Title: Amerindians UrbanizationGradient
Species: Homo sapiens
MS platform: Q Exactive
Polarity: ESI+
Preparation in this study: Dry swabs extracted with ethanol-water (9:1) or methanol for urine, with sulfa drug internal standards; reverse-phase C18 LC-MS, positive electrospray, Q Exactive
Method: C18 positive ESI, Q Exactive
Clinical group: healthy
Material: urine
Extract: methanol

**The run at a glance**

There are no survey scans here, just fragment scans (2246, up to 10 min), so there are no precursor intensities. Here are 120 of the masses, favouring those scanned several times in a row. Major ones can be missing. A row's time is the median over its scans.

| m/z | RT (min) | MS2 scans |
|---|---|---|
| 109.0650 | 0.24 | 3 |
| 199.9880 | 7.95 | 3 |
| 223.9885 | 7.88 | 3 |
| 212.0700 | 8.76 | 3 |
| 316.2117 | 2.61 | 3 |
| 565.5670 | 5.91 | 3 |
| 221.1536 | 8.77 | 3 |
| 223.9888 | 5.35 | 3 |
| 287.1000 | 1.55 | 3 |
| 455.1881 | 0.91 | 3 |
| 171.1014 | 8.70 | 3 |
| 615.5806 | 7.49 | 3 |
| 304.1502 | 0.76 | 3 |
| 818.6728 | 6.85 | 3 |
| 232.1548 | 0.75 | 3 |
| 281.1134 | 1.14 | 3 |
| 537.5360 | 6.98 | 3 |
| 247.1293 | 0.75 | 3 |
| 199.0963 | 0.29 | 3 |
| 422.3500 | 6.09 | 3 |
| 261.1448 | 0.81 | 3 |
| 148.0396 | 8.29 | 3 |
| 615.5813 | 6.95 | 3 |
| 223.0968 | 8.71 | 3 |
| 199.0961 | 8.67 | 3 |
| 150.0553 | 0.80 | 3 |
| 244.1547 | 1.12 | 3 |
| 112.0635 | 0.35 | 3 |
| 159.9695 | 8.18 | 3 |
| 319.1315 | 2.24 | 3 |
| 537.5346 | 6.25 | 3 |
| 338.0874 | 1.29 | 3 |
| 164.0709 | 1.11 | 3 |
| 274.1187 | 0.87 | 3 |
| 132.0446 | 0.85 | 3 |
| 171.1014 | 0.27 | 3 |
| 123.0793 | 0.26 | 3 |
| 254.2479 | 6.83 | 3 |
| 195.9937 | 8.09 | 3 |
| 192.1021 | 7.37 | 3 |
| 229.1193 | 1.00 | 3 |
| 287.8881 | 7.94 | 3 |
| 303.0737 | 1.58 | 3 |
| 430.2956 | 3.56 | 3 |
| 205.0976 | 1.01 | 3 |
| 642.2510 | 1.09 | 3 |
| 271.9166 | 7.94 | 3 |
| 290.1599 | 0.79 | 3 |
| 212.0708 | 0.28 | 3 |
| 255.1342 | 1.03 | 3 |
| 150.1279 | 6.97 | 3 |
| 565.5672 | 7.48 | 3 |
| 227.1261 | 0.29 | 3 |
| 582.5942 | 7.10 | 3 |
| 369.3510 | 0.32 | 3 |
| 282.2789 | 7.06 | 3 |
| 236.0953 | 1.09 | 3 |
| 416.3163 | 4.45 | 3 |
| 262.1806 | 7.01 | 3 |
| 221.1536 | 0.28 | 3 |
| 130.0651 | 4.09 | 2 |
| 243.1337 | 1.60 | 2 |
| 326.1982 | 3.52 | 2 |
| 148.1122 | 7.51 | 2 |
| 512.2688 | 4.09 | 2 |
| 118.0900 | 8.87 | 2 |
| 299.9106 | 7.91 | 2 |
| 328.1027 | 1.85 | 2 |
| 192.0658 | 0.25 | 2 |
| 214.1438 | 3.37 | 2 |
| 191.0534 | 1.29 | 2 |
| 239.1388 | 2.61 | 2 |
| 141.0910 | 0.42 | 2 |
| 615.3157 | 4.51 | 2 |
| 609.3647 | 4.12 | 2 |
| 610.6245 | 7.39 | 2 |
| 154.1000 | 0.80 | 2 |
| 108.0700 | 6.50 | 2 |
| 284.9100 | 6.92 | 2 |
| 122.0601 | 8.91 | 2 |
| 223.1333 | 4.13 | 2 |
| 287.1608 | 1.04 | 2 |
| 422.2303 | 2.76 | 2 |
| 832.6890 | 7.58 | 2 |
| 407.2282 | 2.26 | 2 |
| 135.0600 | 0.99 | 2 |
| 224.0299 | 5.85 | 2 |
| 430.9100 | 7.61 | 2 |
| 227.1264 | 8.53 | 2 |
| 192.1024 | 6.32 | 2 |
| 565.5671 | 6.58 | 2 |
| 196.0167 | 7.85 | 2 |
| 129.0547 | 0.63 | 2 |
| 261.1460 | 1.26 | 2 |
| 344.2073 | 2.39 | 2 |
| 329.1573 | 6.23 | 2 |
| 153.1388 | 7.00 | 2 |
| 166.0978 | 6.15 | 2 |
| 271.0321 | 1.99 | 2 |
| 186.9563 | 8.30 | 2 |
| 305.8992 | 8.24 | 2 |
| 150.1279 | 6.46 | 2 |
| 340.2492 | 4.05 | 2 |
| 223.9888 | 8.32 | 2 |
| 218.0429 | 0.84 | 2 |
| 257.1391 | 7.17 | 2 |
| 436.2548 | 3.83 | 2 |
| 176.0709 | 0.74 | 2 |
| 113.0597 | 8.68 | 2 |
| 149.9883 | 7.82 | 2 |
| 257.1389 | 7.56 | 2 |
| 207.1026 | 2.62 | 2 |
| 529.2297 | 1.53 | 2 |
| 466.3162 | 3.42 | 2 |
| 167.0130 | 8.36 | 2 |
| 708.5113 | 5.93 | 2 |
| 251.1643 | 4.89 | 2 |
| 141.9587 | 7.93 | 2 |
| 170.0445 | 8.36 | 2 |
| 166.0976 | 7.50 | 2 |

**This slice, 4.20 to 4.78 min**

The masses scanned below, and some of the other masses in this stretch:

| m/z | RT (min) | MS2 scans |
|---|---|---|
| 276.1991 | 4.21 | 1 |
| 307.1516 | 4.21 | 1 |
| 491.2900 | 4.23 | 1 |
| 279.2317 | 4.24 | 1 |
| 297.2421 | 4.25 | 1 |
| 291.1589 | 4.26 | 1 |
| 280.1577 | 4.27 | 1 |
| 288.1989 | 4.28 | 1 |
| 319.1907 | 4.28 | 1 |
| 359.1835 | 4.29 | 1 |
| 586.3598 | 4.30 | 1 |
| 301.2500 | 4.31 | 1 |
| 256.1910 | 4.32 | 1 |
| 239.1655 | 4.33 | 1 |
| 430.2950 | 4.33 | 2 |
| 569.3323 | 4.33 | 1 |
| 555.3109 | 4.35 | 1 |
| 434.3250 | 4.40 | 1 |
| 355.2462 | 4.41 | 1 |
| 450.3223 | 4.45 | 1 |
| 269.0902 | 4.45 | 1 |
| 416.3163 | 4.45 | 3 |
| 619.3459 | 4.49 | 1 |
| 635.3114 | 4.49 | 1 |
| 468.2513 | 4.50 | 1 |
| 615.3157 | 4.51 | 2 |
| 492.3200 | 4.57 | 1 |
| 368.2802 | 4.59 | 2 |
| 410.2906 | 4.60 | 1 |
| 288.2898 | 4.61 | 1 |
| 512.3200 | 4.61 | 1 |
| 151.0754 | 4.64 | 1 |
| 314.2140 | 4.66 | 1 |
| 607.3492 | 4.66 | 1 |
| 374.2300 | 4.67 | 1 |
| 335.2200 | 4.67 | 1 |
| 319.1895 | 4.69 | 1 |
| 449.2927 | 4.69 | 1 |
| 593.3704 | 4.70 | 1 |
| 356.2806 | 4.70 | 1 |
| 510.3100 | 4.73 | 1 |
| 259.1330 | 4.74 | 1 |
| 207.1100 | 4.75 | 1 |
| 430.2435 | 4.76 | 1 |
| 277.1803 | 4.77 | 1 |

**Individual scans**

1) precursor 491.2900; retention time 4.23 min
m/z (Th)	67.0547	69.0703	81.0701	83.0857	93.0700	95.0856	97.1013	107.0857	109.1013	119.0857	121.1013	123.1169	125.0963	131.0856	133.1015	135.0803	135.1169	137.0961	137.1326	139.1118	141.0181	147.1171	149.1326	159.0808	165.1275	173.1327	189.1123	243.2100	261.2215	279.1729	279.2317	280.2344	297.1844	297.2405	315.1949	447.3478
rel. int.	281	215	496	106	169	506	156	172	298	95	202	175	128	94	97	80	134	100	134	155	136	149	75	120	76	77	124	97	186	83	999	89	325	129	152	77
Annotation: Fragments with one fitting formula: 109.1013 C8H13+, 95.0856 C7H11+, 81.0701 C6H9+, 69.0703 C5H9+, 67.0547 C5H7+. Tentative formulas, best first: C30H39N2O4+ 0.34. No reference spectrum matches.

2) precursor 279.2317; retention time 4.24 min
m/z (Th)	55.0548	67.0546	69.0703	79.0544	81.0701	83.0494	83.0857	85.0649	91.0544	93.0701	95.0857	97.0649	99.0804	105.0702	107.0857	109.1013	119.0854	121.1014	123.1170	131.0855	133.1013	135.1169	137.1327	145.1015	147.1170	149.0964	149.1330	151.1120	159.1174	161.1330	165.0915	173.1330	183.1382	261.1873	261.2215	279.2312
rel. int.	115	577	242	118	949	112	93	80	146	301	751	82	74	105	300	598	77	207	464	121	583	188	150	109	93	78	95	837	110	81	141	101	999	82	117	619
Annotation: The ion is C18H31O2+. (p = 1.00) Class: Fatty Acyls.

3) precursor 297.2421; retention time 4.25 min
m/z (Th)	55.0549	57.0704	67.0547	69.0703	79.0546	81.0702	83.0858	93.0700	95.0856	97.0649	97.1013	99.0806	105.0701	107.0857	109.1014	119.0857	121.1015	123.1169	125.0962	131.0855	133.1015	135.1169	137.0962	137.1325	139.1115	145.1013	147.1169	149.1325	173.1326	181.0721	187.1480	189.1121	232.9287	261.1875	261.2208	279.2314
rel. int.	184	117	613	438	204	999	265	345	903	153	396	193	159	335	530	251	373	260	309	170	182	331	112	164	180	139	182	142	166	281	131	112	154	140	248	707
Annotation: The ion is C18H33O3+. (p = 1.00)

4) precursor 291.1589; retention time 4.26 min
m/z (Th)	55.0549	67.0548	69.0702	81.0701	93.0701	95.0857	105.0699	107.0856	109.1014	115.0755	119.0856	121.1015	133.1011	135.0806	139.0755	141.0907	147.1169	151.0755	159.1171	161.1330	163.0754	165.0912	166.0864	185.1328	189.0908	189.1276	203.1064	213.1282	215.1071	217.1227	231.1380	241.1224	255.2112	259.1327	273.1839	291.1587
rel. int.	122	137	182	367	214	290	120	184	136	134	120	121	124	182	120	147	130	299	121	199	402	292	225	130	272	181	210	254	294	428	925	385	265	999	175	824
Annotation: Precursor loses CH4O to 259.1327, C2H4O2 to 231.1380, C5H8O4 to 159.1171. Likely formula C17H22O4 ([M+H]+, ion C17H23O4+). (p = 0.74).
Structure candidates for C17H22O4 [M+H]+, most likely first: COC(=O)CCC(C)=CCC1=C(C)C(=O)C(C)=C(C)C1=O: 0.25 | CC(=CCCC(=O)O)CCC1=C(C)C(=O)C(C)=C(C)C1=O: 0.05 | COC(=O)C1CCC(C2=C(C)C(=O)C(C)=C(C)C2=O)CC1: 0.04 | not listed: 0.66

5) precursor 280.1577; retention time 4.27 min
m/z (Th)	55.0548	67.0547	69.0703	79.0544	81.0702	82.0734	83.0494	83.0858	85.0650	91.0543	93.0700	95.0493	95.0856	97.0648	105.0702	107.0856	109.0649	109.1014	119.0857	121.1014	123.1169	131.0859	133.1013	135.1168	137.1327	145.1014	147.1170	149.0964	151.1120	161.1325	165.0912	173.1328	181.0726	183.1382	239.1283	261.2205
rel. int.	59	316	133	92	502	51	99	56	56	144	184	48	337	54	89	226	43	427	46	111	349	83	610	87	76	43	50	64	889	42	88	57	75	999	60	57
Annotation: Likely formula C12H22O4S ([M+NH4]+, ion C12H26NO4S+). (p = 0.95)

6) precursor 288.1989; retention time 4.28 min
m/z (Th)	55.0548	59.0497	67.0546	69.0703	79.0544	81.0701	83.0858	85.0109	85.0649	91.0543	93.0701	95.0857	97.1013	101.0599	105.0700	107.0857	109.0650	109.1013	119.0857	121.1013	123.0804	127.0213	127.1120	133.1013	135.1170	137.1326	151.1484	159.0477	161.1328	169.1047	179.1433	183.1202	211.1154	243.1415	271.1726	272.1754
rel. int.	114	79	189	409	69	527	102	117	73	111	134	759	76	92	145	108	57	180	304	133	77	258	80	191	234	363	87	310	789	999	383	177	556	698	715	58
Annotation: Ion formula probably C15H30NO2S+. (p = 0.79)

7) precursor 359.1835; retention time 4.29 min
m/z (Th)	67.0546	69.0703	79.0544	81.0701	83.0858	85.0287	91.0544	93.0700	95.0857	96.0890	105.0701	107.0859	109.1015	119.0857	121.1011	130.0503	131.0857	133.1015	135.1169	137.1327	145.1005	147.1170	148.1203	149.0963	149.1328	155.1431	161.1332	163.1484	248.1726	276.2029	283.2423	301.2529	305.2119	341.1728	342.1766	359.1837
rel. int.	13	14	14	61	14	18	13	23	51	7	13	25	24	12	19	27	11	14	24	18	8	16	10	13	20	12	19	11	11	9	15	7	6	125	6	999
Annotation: Precursor loses H2O to 341.1728. Likely formula C19H28O5 ([M+Na]+, ion C19H28NaO5+). (p = 0.73)

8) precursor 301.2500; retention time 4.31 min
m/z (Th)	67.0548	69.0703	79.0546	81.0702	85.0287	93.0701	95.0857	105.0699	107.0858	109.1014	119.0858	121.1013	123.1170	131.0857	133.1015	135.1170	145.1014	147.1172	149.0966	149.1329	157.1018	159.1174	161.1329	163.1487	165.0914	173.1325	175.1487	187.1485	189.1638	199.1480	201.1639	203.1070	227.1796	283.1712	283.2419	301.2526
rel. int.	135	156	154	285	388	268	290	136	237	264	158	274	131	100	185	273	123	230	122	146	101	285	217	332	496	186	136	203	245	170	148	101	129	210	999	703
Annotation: Ion formula probably C21H33O+. (p = 0.76)

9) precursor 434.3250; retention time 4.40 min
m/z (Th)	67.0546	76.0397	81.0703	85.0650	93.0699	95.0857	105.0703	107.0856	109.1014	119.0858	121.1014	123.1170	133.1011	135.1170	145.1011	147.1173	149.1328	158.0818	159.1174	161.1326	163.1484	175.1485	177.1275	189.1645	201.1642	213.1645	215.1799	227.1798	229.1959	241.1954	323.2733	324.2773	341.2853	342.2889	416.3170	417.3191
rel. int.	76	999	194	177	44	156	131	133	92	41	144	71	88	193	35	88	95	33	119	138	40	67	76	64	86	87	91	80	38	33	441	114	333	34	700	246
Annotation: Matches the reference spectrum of Glycolithocholic acid. Formula C26H43NO4, ion [M+H]+, structure CC(CCC(=O)NCC(=O)O)C1CCC2C3CCC4CC(O)CCC4(C)C3CCC12C. Belongs to Lipids and lipid-like molecules / Steroids and steroid derivatives.

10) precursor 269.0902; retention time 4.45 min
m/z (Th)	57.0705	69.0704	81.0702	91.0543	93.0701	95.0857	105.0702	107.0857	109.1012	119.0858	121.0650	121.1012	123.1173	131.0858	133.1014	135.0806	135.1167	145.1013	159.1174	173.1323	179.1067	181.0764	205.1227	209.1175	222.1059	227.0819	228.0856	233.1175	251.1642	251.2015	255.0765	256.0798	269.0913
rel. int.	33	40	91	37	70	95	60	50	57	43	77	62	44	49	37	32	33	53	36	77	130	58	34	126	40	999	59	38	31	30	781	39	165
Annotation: The ion is C13H14N2NaO3+. Another ion of the same compound would help confirm this.

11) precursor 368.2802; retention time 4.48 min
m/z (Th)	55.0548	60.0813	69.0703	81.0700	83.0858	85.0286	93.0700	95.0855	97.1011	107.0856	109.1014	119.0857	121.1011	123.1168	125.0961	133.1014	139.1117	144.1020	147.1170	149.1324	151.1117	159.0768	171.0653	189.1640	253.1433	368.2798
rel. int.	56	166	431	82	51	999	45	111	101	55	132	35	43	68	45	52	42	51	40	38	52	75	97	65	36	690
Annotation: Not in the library, but it fragments like CAR 18:2 offset by -56.0626 = -C4H8. Formula C21H37NO4, [M+H]+. Likely change: C4H8 fewer (shorter chain). The link is tentative.

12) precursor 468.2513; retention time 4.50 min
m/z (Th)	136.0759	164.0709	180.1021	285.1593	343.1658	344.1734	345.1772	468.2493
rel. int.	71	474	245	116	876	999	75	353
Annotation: The ion is C26H39KNO4+. Another ion of the same compound would help confirm this. (p = 0.96)

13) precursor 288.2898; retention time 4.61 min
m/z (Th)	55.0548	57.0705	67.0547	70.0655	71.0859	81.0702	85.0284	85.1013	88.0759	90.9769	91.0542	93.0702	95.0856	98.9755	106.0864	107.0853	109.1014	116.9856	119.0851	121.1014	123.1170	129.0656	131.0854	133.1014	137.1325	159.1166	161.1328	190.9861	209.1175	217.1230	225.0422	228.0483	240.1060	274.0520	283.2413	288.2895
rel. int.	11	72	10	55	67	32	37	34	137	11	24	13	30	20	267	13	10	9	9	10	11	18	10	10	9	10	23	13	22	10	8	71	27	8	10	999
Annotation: The ion is C17H38NO2+. (p = 1.00)

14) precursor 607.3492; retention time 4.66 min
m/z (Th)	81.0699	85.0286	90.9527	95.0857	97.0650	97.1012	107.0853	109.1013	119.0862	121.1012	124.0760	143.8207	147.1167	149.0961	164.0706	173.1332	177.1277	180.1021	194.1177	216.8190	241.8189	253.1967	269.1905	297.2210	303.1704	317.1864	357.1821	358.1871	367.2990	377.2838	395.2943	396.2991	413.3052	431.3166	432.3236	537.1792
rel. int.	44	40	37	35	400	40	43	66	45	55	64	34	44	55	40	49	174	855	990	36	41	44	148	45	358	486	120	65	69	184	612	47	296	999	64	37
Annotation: Precursor loses C6H8O6 to 431.3166. Ion formula probably C34H47N4O6+. (p = 0.78) Class: Tetrapyrroles and derivatives.

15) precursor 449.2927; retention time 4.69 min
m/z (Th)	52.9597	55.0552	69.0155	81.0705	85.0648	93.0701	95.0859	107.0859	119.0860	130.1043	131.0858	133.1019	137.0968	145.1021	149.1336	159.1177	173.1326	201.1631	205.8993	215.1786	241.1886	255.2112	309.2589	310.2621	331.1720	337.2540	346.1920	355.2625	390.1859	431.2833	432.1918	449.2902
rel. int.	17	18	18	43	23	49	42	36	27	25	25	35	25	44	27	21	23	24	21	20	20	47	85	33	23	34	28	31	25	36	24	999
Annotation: Precursor loses H2O to 431.2833. Ion formula probably C26H41O6+. This scan alone may not settle the call. (p = 0.76)

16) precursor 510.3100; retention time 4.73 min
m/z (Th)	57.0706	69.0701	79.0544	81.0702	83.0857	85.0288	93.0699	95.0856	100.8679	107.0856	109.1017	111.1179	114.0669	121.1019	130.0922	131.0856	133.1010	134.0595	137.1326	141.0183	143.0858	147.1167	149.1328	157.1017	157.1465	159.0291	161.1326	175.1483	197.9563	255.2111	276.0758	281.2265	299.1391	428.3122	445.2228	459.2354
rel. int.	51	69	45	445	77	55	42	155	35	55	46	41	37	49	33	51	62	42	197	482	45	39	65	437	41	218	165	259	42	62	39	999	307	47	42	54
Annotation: Fragments with one fitting formula: 161.1326 C12H17+, 157.1017 C12H13+, 137.1326 C10H17+, 95.0856 C7H11+, 81.0702 C6H9+. Tentative formulas, best first: C24H48NO8S+ 0.67. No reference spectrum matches.

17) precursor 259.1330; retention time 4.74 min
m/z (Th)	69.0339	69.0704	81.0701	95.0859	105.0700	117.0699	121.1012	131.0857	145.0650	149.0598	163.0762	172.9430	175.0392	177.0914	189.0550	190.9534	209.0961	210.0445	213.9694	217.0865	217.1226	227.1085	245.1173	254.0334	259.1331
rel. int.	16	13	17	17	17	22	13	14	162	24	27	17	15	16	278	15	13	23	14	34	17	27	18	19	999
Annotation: The ion is C16H19O3+. (p = 1.00)

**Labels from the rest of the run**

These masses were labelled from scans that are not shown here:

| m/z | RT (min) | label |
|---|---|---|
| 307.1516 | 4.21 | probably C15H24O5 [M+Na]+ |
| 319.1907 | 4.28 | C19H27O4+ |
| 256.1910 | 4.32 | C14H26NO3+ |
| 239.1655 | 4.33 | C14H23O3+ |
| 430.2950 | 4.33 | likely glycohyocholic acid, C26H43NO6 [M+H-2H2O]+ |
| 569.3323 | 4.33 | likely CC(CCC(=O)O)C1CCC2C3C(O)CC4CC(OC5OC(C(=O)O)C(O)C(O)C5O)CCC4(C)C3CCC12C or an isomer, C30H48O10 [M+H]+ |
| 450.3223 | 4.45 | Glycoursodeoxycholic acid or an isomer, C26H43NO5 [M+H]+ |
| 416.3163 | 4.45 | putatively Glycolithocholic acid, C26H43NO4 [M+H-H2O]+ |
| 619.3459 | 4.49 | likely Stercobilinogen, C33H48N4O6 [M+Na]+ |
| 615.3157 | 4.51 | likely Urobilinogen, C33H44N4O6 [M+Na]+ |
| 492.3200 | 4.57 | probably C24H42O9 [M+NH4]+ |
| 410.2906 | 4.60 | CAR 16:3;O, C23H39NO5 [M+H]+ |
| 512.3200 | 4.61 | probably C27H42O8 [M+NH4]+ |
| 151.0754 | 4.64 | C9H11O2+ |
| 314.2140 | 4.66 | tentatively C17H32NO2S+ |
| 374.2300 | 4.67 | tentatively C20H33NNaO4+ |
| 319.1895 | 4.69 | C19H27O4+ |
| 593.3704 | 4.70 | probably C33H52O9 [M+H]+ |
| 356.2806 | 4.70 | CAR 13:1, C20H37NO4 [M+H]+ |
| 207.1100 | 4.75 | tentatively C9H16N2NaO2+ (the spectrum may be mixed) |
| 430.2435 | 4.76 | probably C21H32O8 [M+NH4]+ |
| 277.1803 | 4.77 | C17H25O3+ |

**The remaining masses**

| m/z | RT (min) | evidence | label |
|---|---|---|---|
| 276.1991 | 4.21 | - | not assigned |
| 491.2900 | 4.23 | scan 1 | not assigned |
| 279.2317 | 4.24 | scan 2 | C18H31O2+ |
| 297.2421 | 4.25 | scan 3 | C18H33O3+ |
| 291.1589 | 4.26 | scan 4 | probably C17H22O4 [M+H]+ |
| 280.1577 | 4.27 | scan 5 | probably C12H22O4S [M+NH4]+ |
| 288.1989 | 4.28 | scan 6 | tentatively C15H30NO2S+ |
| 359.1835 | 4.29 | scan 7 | probably C19H28O5 [M+Na]+ |
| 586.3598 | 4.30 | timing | probably [M+NH4]+ of the molecule that gives 569.3323 (C30H48O10) |
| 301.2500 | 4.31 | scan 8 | tentatively C21H33O+ |
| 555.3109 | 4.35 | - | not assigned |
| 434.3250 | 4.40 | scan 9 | putatively Glycolithocholic acid, C26H43NO4 [M+H]+ |
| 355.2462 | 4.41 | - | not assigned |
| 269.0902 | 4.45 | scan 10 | probably C13H14N2NaO3+ |
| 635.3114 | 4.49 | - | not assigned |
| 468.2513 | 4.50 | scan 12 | probably C26H39KNO4+ |
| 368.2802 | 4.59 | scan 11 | probably C21H37NO4 [M+H]+ |
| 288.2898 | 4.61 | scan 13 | C17H38NO2+ |
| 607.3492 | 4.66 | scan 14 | tentatively C34H47N4O6+ |
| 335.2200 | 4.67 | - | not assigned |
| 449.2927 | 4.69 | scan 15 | tentatively C26H41O6+ |
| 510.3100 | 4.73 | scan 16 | not assigned |
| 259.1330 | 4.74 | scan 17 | C16H19O3+ |

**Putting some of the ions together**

- At 4.33 min, 2 masses probably come from one molecule, likely CC(CCC(=O)O)C1CCC2C3C(O)CC4CC(OC5OC(C(=O)O)C(O)C(O)C5O)CCC4(C)C3CCC12C or an isomer (C30H48O10): 569.3323 [M+H]+ and 586.3598 [M+NH4]+.